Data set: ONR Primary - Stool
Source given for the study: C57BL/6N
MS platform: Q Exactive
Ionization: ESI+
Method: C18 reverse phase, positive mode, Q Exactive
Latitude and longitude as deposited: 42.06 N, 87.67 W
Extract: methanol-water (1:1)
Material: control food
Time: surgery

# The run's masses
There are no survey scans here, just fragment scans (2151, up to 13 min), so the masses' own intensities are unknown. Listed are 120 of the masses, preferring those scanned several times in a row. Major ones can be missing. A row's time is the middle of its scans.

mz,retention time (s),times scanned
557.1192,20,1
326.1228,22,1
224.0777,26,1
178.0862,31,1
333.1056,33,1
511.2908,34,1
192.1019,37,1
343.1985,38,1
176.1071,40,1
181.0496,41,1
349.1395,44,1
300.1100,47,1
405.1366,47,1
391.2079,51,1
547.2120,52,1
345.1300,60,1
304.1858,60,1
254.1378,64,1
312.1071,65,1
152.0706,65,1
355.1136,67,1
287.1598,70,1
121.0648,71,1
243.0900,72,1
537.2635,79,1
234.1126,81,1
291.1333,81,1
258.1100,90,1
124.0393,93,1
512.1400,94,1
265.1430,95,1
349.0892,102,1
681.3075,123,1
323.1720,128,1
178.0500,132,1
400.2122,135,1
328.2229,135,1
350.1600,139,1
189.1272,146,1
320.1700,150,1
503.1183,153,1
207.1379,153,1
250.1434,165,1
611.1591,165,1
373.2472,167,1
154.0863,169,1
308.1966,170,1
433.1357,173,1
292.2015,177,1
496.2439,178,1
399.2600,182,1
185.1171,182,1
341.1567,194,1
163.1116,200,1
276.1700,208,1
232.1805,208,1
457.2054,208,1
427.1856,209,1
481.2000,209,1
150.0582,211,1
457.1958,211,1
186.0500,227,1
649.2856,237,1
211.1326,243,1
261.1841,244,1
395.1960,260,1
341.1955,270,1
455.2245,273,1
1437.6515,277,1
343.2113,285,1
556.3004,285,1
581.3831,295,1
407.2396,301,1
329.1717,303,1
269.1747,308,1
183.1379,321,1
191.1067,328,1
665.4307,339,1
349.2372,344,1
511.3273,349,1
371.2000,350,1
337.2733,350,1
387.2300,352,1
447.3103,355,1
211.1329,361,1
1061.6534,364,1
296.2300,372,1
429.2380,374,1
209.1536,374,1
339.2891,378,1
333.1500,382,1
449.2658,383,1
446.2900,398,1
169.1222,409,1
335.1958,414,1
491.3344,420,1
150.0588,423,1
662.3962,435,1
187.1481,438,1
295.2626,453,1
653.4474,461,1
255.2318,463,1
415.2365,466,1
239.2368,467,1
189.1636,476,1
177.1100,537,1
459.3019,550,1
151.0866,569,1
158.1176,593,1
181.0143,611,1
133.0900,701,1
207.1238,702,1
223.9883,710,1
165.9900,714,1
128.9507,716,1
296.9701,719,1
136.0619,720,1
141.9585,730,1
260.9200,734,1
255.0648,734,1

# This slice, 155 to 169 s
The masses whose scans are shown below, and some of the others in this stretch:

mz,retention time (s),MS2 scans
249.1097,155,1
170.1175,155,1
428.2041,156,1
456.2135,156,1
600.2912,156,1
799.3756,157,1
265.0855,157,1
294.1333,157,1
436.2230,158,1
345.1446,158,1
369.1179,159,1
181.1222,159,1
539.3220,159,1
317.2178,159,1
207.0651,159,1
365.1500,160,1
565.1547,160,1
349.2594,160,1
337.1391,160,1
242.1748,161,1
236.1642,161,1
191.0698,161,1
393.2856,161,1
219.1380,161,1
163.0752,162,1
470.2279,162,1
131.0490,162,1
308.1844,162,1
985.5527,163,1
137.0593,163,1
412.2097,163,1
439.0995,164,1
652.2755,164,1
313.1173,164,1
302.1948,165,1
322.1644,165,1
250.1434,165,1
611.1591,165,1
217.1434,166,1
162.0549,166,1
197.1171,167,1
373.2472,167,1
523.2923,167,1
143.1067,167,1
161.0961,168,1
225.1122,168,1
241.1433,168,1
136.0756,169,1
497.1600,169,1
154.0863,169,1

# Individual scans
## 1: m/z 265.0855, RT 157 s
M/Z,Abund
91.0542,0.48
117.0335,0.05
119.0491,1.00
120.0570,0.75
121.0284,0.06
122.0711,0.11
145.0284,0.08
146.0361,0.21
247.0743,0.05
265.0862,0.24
Ion formula C17H13O3+; adduct and structure open.

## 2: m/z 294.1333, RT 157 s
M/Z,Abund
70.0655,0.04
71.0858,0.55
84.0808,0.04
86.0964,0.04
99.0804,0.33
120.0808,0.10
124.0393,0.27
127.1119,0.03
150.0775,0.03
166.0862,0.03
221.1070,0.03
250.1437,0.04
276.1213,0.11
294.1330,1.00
Ion formula C15H20NO5+; adduct and structure open.

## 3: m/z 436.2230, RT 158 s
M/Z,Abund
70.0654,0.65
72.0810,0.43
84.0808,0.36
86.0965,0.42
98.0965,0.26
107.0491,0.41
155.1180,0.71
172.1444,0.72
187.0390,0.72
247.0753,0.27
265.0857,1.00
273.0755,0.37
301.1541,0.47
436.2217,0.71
Tentative composition C25H30N3O4+.
Candidates for C25H29N3O4 [M+H]+, with the chance of each:
33% Cadabicine, O=C1C=Cc2ccc(O)c(c2)Oc2ccc(cc2)C=CC(=O)NCCCNCCCCN1
6% O=C1C=Cc2ccc(cc2)Oc2cc(ccc2O)C=CC(=O)NCCCNCCCCN1 (in silico)
61% none of these

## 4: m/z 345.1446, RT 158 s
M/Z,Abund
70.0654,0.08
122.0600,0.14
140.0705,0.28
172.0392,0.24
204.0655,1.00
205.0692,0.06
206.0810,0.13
Tentative composition C18H21N2O5+. This spectrum alone may not be enough to confirm it.
Candidates for C18H20N2O5 [M+H]+, with the chance of each:
46% Tyr-Tyr, NC(Cc1ccc(O)cc1)C(=O)NC(Cc1ccc(O)cc1)C(=O)O
54% none of these

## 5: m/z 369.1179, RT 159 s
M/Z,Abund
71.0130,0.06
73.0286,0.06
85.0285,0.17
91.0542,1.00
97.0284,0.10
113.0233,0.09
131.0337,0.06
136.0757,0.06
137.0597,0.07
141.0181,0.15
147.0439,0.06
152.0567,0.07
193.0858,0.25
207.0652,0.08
Peaks explained: 193.0858 C11H13O3+, 141.0181 C6H5O4+, 113.0233 C5H5O3+, 97.0284 C5H5O2+, 91.0542 C7H7+, 85.0285 C4H5O2+. Ion formula C17H21O9+; adduct and structure open. Class: Organooxygen compounds.

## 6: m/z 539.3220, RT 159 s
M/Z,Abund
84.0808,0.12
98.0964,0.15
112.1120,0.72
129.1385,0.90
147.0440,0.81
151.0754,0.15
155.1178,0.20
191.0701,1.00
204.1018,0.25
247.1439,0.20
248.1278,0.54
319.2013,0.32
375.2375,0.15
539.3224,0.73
Peaks explained: 191.0701 C11H11O3+, 147.0440 C9H7O2+, 129.1385 C7H17N2+, 112.1120 C7H14N+. Likely formula C30H42N4O5 ([M+H]+, ion C30H43N4O5+).
Candidates for C30H42N4O5 [M+H]+, with the chance of each:
13% COc1ccc(C=CC(=O)N2CCCCNCCCNC(c3ccc(O)cc3)CC(=O)NCCC2)cc1OC (in silico)
87% none of these

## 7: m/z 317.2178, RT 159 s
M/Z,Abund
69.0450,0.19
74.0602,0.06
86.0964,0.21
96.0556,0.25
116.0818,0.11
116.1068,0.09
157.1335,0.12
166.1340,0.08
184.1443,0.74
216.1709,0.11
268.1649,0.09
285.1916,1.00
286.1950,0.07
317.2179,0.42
Fragment formulas: 285.1916 C13H25N4O3+, 184.1443 C9H18N3O+, 157.1335 C8H17N2O+, 96.0556 C4H6N3+, 86.0964 C5H12N+, 69.0450 C3H5N2+. Likely formula C14H28N4O4 ([M+H]+, ion C14H29N4O4+).

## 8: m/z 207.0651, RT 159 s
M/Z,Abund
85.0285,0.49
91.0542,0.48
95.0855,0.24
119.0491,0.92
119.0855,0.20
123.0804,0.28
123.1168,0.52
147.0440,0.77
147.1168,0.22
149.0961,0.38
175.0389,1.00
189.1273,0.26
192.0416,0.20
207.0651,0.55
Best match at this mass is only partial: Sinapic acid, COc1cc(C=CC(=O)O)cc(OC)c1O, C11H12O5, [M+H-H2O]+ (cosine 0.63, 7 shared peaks). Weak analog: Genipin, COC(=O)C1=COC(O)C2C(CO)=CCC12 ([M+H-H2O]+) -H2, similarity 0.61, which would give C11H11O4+. Tentative formulas, best first: C11H11O4+, score 0.75. Under C11H11O4+: fragments: 175.0389 C10H7O3+, 147.0440 C9H7O2+, 119.0491 C8H7O+, 85.0285 C4H5O2+. Losses from the precursor: CH4O to 175.0389, C2H4O2 to 147.0440.

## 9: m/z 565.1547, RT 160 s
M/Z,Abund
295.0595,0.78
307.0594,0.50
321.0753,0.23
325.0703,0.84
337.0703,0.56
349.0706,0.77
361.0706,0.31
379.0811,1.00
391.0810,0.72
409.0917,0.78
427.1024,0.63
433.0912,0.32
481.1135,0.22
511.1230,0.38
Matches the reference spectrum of Isoschaftoside. Formula C26H28O14, ion [M+H]+, structure O=c1cc(-c2ccc(O)cc2)oc2c(C3OC(CO)C(O)C(O)C3O)c(O)c(C3OCC(O)C(O)C3O)c(O)c12. The spectrum does not separate it from Schaftoside (O=c1cc(-c2ccc(O)cc2)oc2c(C3OCC(O)C(O)C3O)c(O)c(C3OC(CO)C(O)C(O)C3O)c(O)c12).

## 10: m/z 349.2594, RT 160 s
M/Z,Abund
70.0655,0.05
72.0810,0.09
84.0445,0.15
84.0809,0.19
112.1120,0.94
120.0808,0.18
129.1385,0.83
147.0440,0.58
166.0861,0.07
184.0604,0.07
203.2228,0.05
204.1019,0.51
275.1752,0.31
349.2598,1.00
Likely formula C19H32N4O2 ([M+H]+, ion C19H33N4O2+).
Candidates for C19H32N4O2 [M+H]+, with the chance of each:
19% NCCCNCCCCNCCCNC(=O)C=Cc1ccc(O)cc1 (in silico)
13% NCCCNCCCCNCCCNC(=O)C=Cc1cccc(O)c1
68% none of these

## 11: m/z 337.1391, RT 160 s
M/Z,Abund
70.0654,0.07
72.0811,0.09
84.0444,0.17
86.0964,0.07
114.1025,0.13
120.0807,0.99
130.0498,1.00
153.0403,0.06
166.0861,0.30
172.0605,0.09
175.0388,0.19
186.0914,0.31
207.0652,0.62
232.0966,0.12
Likely formula C16H20N2O6 ([M+H]+, ion C16H21N2O6+).
Candidates for C16H20N2O6 [M+H]+, with the chance of each:
19% CC(=O)NC(CCC(=O)NC(Cc1ccccc1)C(=O)O)C(=O)O (in silico)
81% none of these

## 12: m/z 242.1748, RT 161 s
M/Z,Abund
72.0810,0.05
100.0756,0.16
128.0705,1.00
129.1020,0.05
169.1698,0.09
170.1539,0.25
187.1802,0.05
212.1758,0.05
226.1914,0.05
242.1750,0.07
Ion formula C13H24NO3+; adduct and structure open.

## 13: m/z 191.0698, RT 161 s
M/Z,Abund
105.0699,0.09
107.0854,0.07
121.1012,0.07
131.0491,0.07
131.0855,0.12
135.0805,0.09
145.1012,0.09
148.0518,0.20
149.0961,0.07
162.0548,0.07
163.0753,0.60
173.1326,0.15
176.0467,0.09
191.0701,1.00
[M+H-H2O]+ of C11H12O4; a weak lead is 3,4-Dimethoxycinnamic acid, COc1ccc(C=CC(=O)O)cc1OC or something close to it.
Candidates for C11H12O4 [M+H-H2O]+, with the chance of each:
43% 3,4-Dimethoxycinnamic acid, COc1ccc(C=CC(=O)O)cc1OC
3% 3,5-Dimethoxycinnamic acid, COc1cc(C=CC(=O)O)cc(OC)c1
54% none of these

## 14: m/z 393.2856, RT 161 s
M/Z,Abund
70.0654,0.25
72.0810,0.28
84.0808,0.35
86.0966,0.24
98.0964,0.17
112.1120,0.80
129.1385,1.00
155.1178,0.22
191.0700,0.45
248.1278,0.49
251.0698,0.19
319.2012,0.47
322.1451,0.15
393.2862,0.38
Likely formula C21H36N4O3 ([M+H]+, ion C21H37N4O3+). This scan alone may not settle the call.
Candidates for C21H36N4O3 [M+H]+, with the chance of each:
12% COc1ccc(C=CC(=O)NCCCNCCCCNCCCN)cc1OC (in silico)
88% none of these

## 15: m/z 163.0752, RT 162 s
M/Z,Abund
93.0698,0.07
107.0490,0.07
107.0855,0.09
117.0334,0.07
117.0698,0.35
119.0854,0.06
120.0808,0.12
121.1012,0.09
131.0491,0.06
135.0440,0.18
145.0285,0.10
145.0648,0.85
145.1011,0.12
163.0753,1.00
Tentative formulas, best first: C10H11O2+, score 0.96. If right, neutral C10H10O2, [M+H]+. Losses from the precursor: H2O to 145.0648, C2H4 to 135.0440, CH2O2 to 117.0698. Low-mass fragments fit 119.0854 C9H11+, 117.0698 C9H9+, 107.0855 C8H11+, 107.0490 C7H7O+, 93.0698 C7H9+.

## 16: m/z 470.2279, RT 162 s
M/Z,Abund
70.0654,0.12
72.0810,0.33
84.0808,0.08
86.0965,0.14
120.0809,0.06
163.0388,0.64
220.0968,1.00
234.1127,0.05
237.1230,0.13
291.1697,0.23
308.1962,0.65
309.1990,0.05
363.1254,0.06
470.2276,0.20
Fragment formulas: 308.1962 C16H26N3O3+, 220.0968 C12H14NO3+, 163.0388 C9H7O3+, 72.0810 C4H10N+. [M+H]+ of C25H31N3O6; a weak lead is NCCCCN(CCCNC(=O)C=Cc1ccc(O)c(O)c1)C(=O)C=Cc1ccc(O)c(O)c1 or something close to it.
Candidates for C25H31N3O6 [M+H]+, with the chance of each:
11% NCCCCN(CCCNC(=O)C=Cc1ccc(O)c(O)c1)C(=O)C=Cc1ccc(O)c(O)c1
4% NCCCCNCCCN(C(=O)C=Cc1ccc(O)c(O)c1)C(=O)C=Cc1ccc(O)c(O)c1
3% NCCCN(CCCCNC(=O)C=Cc1ccc(O)c(O)c1)C(=O)C=Cc1ccc(O)c(O)c1
82% none of these

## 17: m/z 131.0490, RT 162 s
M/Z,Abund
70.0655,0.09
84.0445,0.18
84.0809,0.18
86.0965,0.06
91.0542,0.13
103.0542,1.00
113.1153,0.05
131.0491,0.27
Losses from the precursor: CO to 103.0542. Low-mass fragments fit 103.0542 C8H7+, 91.0542 C7H7+, 84.0809 C5H10N+, 70.0655 C4H8N+.

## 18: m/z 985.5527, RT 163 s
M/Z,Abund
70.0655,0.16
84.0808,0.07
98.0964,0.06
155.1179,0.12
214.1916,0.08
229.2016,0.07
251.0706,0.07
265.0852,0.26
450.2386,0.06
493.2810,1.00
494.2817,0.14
Tentative composition C56H73N8O8+.

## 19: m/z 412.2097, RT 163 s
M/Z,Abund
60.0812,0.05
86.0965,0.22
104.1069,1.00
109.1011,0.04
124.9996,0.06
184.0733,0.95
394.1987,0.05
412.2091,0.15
Tentatively the lipid LPC 9:1;O (C17H34NO8P, [M+H]+).

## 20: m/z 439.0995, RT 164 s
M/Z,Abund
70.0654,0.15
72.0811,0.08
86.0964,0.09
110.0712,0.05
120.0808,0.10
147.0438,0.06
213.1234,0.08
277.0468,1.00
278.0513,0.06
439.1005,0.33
Losses from the precursor: C6H10O5 to 277.0468. Low-mass fragments fit 120.0808 C8H10N+, 86.0964 C5H12N+, 72.0811 C4H10N+, 70.0654 C4H8N+.

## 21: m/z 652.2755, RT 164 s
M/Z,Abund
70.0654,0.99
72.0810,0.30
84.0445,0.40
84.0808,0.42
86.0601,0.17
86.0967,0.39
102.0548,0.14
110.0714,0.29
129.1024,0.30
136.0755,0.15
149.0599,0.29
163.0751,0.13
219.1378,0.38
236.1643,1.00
Low-mass fragments fit 86.0967 C5H12N+, 84.0808 C5H10N+, 84.0445 C4H6NO+, 72.0810 C4H10N+, 70.0654 C4H8N+.

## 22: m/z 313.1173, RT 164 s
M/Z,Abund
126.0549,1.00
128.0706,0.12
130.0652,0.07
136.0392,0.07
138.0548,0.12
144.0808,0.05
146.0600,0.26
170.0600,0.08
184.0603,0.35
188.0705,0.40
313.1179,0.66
[M+H]+ of C17H16N2O4; best candidate, uncertain: Calipyridone C, Cc1cc(O)cc(=O)n1C(Cc1c[nH]c2ccccc12)C(=O)O.
Candidates for C17H16N2O4 [M+H]+, with the chance of each:
51% Calipyridone C, Cc1cc(O)cc(=O)n1C(Cc1c[nH]c2ccccc12)C(=O)O
3% 2-(2,6-dihydroxyanilino)-3-(1H-indol-3-yl)propanoic acid, O=C(O)C(Cc1c[nH]c2ccccc12)Nc1c(O)cccc1O
46% none of these

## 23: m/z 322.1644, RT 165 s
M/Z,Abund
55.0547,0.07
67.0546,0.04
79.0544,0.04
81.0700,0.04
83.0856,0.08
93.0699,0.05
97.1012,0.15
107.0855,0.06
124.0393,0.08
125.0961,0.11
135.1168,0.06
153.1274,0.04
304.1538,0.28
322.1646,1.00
Assigned product ions: 304.1538 C17H22NO4+, 125.0961 C8H13O+, 124.0393 C6H6NO2+, 97.1012 C7H13+, 83.0856 C6H11+, 55.0547 C4H7+. Ion formula C17H24NO5+; adduct and structure open.

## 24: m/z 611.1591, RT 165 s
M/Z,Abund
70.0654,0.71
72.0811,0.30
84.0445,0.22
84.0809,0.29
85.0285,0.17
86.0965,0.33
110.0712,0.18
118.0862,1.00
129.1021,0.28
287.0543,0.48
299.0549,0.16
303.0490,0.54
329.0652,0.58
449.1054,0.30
Tentative formulas, best first: C21H32N4O15P+, score 0.13. Losses from the precursor: C6H10O5 to 449.1054, C12H20O10 to 287.0543. Low-mass fragments fit 118.0862 C5H12NO2+, 86.0965 C5H12N+, 84.0809 C5H10N+, 72.0811 C4H10N+, 70.0654 C4H8N+.

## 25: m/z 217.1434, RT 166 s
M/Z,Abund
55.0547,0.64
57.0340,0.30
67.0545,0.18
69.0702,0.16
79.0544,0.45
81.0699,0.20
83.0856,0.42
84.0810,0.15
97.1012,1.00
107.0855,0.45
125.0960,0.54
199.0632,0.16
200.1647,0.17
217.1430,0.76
Low-mass fragments fit 125.0960 C8H13O+, 97.1012 C7H13+, 83.0856 C6H11+, 57.0340 C3H5O+, 55.0547 C4H7+.

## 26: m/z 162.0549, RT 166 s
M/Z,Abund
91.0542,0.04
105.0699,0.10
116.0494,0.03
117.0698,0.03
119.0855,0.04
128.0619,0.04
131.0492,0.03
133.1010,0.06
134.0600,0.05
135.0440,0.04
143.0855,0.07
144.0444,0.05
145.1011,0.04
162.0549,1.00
Assigned product ions: 144.0444 C9H6NO+, 135.0440 C8H7O2+, 134.0600 C8H8NO+, 91.0542 C7H7+. Tentative composition C9H8NO2+.

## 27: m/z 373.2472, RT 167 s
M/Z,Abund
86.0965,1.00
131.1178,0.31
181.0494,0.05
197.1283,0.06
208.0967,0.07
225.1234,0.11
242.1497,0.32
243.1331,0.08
Low-mass fragments fit 131.1178 C6H15N2O+, 86.0965 C5H12N+.

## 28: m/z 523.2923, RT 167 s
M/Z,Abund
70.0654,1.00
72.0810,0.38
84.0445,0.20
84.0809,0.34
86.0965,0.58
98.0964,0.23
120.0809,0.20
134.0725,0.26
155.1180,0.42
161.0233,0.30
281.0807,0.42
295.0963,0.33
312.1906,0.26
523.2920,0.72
Low-mass fragments fit 155.1180 C8H15N2O+, 86.0965 C5H12N+, 84.0809 C5H10N+, 72.0810 C4H10N+, 70.0654 C4H8N+.

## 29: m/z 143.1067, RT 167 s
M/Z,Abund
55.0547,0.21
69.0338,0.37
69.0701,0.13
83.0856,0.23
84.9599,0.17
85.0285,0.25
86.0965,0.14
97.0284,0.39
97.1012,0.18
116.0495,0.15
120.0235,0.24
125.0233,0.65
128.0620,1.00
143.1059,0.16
Losses from the precursor: CH2O2 to 97.1012, C2H4O2 to 83.0856. Low-mass fragments fit 97.1012 C7H13+, 85.0285 C4H5O2+, 83.0856 C6H11+, 69.0338 C4H5O+, 55.0547 C4H7+.

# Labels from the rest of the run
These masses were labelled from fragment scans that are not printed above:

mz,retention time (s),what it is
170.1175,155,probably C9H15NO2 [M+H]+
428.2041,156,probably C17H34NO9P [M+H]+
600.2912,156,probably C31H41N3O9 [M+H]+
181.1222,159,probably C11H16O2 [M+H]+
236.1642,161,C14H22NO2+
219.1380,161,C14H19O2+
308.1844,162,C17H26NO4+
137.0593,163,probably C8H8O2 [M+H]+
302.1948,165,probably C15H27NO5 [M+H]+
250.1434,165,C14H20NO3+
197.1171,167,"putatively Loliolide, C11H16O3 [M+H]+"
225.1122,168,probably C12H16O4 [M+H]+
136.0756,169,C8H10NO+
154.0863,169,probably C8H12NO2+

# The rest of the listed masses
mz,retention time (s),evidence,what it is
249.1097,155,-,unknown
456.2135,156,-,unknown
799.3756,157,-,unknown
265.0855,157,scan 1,C17H13O3+
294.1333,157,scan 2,C15H20NO5+
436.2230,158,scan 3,tentatively C25H30N3O4+
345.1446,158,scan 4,tentatively C18H21N2O5+
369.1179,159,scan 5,C17H21O9+
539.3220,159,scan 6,probably C30H42N4O5 [M+H]+
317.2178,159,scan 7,probably C14H28N4O4 [M+H]+
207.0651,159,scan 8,unknown
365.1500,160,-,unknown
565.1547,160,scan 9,"putatively Isoschaftoside or an isomer, C26H28O14 [M+H]+"
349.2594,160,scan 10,probably C19H32N4O2 [M+H]+
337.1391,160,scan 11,probably C16H20N2O6 [M+H]+
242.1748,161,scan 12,C13H24NO3+
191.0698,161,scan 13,"tentatively 3,4-Dimethoxycinnamic acid or an isomer, C11H12O4 [M+H-H2O]+"
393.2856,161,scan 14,probably C21H36N4O3 [M+H]+
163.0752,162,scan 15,unknown
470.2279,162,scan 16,"tentatively NCCCCN(CCCNC(=O)C=Cc1ccc(O)c(O)c1)C(=O)C=Cc1ccc(O)c(O)c1 or an isomer, C25H31N3O6 [M+H]+"
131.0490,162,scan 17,unknown
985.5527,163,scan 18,tentatively C56H73N8O8+
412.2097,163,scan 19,"tentatively LPC 9:1;O, C17H34NO8P [M+H]+"
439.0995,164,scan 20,unknown
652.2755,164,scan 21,unknown
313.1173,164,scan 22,"tentatively Calipyridone C, C17H16N2O4 [M+H]+"
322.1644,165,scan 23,C17H24NO5+
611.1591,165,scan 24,unknown
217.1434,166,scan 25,unknown
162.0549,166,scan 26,tentatively C9H8NO2+
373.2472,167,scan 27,unknown
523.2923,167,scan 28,unknown
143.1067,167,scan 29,unknown
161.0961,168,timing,probably [M+H-2H2O]+ of the molecule that gives 197.1171 (putatively Loliolide)
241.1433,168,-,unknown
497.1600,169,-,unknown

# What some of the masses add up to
- At 167 s, 2 masses probably come from one molecule, putatively Loliolide (C11H16O3): 197.1171 [M+H]+ and 161.0961 [M+H-2H2O]+.